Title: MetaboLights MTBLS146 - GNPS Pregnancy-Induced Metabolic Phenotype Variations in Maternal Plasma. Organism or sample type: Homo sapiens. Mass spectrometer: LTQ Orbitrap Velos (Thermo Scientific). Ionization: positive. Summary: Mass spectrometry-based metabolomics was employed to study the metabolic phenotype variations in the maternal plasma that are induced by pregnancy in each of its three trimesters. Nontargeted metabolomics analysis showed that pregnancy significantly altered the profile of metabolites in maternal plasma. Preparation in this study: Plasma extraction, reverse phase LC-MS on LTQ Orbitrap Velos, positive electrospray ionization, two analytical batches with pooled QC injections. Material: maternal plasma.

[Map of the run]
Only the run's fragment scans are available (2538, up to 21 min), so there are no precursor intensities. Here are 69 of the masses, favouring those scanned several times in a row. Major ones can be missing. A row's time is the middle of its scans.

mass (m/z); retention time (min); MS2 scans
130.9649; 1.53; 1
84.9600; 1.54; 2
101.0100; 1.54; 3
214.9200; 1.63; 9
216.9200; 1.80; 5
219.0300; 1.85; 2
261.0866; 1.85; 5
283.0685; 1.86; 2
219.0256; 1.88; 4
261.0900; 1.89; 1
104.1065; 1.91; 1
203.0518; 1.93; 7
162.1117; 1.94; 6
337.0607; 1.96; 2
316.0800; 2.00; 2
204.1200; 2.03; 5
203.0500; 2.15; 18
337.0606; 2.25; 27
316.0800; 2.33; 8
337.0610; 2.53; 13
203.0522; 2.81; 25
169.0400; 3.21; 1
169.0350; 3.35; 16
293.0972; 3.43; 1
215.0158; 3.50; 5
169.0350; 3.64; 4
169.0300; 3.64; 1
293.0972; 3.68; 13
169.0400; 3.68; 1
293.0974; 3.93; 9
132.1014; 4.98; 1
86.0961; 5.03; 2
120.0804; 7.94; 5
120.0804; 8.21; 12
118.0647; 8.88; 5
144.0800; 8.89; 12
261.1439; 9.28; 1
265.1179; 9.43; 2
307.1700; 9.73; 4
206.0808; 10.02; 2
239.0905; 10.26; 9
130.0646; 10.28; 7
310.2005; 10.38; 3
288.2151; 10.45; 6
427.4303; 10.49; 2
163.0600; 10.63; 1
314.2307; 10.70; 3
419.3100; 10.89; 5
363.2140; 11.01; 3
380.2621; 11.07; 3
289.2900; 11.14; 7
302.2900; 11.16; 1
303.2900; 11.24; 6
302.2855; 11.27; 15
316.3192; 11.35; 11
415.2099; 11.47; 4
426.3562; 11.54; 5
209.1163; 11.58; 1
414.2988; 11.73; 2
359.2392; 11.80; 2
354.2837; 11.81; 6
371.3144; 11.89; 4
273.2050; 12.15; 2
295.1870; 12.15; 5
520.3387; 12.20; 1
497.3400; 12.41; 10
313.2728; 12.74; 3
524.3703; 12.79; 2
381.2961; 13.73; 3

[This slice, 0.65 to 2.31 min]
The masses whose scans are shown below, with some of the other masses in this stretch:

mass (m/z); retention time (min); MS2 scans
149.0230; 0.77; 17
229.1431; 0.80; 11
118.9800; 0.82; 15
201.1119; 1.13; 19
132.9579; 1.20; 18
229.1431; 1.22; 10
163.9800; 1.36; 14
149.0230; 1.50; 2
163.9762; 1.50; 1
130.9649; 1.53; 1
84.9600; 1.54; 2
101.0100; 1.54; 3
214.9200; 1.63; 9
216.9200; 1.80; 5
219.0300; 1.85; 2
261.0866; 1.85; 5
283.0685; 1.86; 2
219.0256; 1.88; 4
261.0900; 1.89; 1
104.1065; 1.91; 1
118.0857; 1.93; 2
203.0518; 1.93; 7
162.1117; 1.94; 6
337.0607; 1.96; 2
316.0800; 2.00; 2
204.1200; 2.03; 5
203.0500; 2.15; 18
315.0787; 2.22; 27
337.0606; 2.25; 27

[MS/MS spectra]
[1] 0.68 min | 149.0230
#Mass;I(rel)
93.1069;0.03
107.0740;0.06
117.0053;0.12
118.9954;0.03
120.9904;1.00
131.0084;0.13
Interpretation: Tentative composition C8H5O3+. A better scan would help confirm this. Much of the strong signal is not assigned to this ion.

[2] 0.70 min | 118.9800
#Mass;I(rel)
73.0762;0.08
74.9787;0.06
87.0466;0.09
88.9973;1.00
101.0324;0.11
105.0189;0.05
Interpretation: Reads as inorganic or metal-containing ion. A better scan would help confirm this.

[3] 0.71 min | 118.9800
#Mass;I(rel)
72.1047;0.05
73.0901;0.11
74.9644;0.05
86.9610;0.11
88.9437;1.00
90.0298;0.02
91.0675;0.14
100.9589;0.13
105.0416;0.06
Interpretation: Reads as inorganic or metal-containing ion. A better scan would help confirm this.

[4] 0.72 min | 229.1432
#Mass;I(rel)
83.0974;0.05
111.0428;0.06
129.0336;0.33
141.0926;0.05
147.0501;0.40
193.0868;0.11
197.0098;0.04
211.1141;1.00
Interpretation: Tentative composition C12H21O4+. A better scan would help confirm this. Much of the strong signal is not assigned to this ion.

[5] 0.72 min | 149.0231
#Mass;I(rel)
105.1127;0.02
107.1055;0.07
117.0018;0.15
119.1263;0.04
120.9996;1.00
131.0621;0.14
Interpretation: Tentative composition C8H5O3+. A better scan would help confirm this. Much of the strong signal is not assigned to this ion.

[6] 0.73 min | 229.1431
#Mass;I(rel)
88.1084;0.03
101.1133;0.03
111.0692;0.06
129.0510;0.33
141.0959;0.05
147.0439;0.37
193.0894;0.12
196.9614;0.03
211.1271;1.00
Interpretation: The ion is C12H21O4+. A better scan would help confirm this. Much of the strong signal is not assigned to this ion.

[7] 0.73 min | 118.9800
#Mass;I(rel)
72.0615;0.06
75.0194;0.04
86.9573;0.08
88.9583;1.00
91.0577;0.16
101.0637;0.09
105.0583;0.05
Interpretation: Reads as inorganic or metal-containing ion. A better scan would help confirm this.

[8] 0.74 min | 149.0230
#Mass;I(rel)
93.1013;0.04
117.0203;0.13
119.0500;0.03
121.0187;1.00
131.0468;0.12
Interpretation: Tentative composition C8H5O3+. A better scan would help confirm this. Much of the strong signal is not assigned to this ion.

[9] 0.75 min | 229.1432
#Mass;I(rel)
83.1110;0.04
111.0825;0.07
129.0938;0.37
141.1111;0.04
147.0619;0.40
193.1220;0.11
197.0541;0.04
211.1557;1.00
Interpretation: The ion is C12H21O4+. A better scan would help confirm this. Much of the strong signal is not assigned to this ion.

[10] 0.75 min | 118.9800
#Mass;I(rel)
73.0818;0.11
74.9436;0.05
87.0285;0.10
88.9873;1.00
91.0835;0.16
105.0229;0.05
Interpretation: Reads as inorganic or metal-containing ion. A better scan would help confirm this.

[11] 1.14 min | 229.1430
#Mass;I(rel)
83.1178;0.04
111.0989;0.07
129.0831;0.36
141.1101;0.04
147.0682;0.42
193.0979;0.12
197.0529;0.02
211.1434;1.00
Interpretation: Tentative composition C12H21O4+. A better scan would help confirm this. Much of the strong signal is not assigned to this ion.

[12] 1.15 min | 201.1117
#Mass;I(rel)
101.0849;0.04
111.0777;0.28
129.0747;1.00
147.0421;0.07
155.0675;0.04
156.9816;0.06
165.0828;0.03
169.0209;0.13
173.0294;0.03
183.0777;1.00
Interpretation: Tentative composition C10H17O4+. A better scan would help confirm this. Much of the strong signal is not assigned to this ion.

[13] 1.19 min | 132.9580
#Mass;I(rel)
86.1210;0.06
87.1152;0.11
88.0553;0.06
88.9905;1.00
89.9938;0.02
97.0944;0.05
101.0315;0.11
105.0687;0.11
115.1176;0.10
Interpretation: Reads as inorganic or metal-containing ion. A better scan would help confirm this.

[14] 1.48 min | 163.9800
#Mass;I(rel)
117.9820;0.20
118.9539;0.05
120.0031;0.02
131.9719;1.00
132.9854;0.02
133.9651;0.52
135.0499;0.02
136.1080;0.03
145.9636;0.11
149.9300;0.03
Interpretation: Reads as inorganic or metal-containing ion. A better scan would help confirm this.

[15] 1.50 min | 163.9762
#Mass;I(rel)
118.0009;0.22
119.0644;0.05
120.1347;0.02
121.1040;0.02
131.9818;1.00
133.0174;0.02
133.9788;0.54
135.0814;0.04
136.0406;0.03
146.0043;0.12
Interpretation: Reads as inorganic or metal-containing ion. A better scan would help confirm this.

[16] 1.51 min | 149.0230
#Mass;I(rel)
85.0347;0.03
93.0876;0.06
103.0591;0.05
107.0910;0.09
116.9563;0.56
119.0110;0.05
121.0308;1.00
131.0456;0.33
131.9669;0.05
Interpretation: Tentative composition C8H5O3+. A better scan would help confirm this.

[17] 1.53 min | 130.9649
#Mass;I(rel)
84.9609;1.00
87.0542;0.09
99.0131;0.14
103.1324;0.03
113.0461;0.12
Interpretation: Reads as inorganic or metal-containing ion. A better scan would help confirm this.

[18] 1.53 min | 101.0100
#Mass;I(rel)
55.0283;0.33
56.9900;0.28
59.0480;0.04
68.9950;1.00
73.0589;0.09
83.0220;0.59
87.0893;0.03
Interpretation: Reads as inorganic or metal-containing ion. A better scan would help confirm this.

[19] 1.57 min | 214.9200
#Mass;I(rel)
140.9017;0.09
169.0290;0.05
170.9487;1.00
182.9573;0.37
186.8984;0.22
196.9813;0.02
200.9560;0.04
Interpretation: Reads as inorganic or metal-containing ion. A better scan would help confirm this.

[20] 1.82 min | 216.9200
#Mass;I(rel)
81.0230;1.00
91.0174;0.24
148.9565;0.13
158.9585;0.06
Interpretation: Reads as inorganic or metal-containing ion. A better scan would help confirm this.

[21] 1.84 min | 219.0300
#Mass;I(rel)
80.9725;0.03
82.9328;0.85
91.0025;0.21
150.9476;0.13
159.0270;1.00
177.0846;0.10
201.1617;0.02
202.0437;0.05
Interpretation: Reads as inorganic or metal-containing ion. A better scan would help confirm this.

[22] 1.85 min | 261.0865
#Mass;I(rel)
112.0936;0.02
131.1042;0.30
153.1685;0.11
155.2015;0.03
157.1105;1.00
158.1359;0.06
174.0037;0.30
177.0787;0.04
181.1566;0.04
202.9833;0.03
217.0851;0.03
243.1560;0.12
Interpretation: [M+Na]+ of C8H18N2O4S, probably 4-(2-Hydroxyethyl)-1-piperazineethanesulfonic acid, O=S(=O)(O)CCN1CCN(CCO)CC1. A better scan would help confirm this.
Ranked candidates for C8H18N2O4S [M+Na]+: 4-(2-Hydroxyethyl)-1-piperazineethanesulfonic acid, O=S(=O)(O)CCN1CCN(CCO)CC1 0.88; not listed 0.12

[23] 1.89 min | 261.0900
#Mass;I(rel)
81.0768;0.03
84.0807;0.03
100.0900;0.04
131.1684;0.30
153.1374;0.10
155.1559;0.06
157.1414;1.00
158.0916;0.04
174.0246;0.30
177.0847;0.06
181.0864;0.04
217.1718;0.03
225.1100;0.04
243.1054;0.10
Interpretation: Tentative composition C8H18N2NaO4S+. A better scan would help confirm this. Much of the strong signal is not assigned to this ion.

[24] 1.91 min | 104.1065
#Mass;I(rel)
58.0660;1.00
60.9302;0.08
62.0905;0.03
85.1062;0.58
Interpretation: Tentative composition C5H14NO+.
Peaks: 58.0660: C3H8N+

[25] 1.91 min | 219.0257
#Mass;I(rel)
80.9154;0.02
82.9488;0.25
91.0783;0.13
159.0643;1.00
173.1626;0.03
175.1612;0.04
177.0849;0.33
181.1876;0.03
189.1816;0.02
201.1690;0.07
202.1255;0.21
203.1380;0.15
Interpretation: Reads as inorganic or metal-containing ion. A better scan would help confirm this.

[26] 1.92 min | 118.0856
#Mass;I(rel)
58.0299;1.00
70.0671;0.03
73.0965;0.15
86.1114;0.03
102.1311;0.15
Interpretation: Tentative composition C5H12NO2+.
Peaks: 58.0299: C2H4NO+

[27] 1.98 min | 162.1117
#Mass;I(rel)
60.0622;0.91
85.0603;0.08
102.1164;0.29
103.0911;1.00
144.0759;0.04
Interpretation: Tentative composition C7H16NO3+. A better scan would help confirm this. Much of the strong signal is not assigned to this ion.

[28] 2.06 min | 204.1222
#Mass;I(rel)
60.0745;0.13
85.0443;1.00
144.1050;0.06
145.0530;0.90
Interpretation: The ion is C9H18NO4+. A better scan would help confirm this. Much of the strong signal is not assigned to this ion.

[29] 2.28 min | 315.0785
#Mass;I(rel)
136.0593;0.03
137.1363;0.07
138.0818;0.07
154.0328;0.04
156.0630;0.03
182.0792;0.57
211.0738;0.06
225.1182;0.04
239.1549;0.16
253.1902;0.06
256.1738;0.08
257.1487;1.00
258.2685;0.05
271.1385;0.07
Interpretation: Tentative composition C10H16N2NaO8+. A better scan would help confirm this. Much of the strong signal is not assigned to this ion.

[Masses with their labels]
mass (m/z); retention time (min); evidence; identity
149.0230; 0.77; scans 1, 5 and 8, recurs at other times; tentatively C8H5O3+ (the spectrum may be mixed) (perhaps background, or a peak's tail)
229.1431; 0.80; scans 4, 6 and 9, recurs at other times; tentatively C12H21O4+ (the spectrum may be mixed) (perhaps background, or a peak's tail)
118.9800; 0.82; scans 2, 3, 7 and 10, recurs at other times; probably an inorganic or metal-containing ion (perhaps background, or a peak's tail)
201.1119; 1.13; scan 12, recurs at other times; tentatively C10H17O4+ (the spectrum may be mixed) (perhaps background, or a peak's tail)
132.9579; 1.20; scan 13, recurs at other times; probably an inorganic or metal-containing ion (perhaps background, or a peak's tail)
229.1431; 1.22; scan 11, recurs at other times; tentatively C12H21O4+ (the spectrum may be mixed) (perhaps background, or a peak's tail)
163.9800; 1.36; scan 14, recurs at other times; probably an inorganic or metal-containing ion (perhaps background, or a peak's tail)
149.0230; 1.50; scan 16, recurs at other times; tentatively C8H5O3+ (perhaps background, or a peak's tail)
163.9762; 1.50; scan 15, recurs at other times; probably an inorganic or metal-containing ion (perhaps background, or a peak's tail)
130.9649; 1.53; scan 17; probably an inorganic or metal-containing ion
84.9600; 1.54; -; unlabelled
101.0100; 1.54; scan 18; probably an inorganic or metal-containing ion
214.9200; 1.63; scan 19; probably an inorganic or metal-containing ion
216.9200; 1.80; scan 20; probably an inorganic or metal-containing ion
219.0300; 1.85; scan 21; probably an inorganic or metal-containing ion
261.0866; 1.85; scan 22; likely 4-(2-Hydroxyethyl)-1-piperazineethanesulfonic acid, C8H18N2O4S [M+Na]+, usually a lab contaminant
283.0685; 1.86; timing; probably [M+2Na-H]+ of the molecule that gives 261.0866 (C8H18N2O4S), usually a lab contaminant
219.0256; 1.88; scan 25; probably an inorganic or metal-containing ion
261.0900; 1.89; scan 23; tentatively C8H18N2NaO4S+ (the spectrum may be mixed)
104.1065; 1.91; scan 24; tentatively C5H14NO+
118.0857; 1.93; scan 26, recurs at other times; tentatively C5H12NO2+ (perhaps background, or a peak's tail)
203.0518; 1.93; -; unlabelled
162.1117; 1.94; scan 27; tentatively C7H16NO3+ (the spectrum may be mixed)
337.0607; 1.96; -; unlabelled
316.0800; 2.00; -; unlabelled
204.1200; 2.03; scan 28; probably C9H18NO4+ (the spectrum may be mixed)
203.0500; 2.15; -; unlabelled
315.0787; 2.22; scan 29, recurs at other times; tentatively C10H16N2NaO8+ (the spectrum may be mixed) (perhaps background, or a peak's tail)
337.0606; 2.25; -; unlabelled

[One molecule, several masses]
- At 1.85 min, 2 masses probably come from one molecule, likely 4-(2-Hydroxyethyl)-1-piperazineethanesulfonic acid (C8H18N2O4S), usually a lab contaminant: 261.0866 [M+Na]+ and 283.0685 [M+2Na-H]+.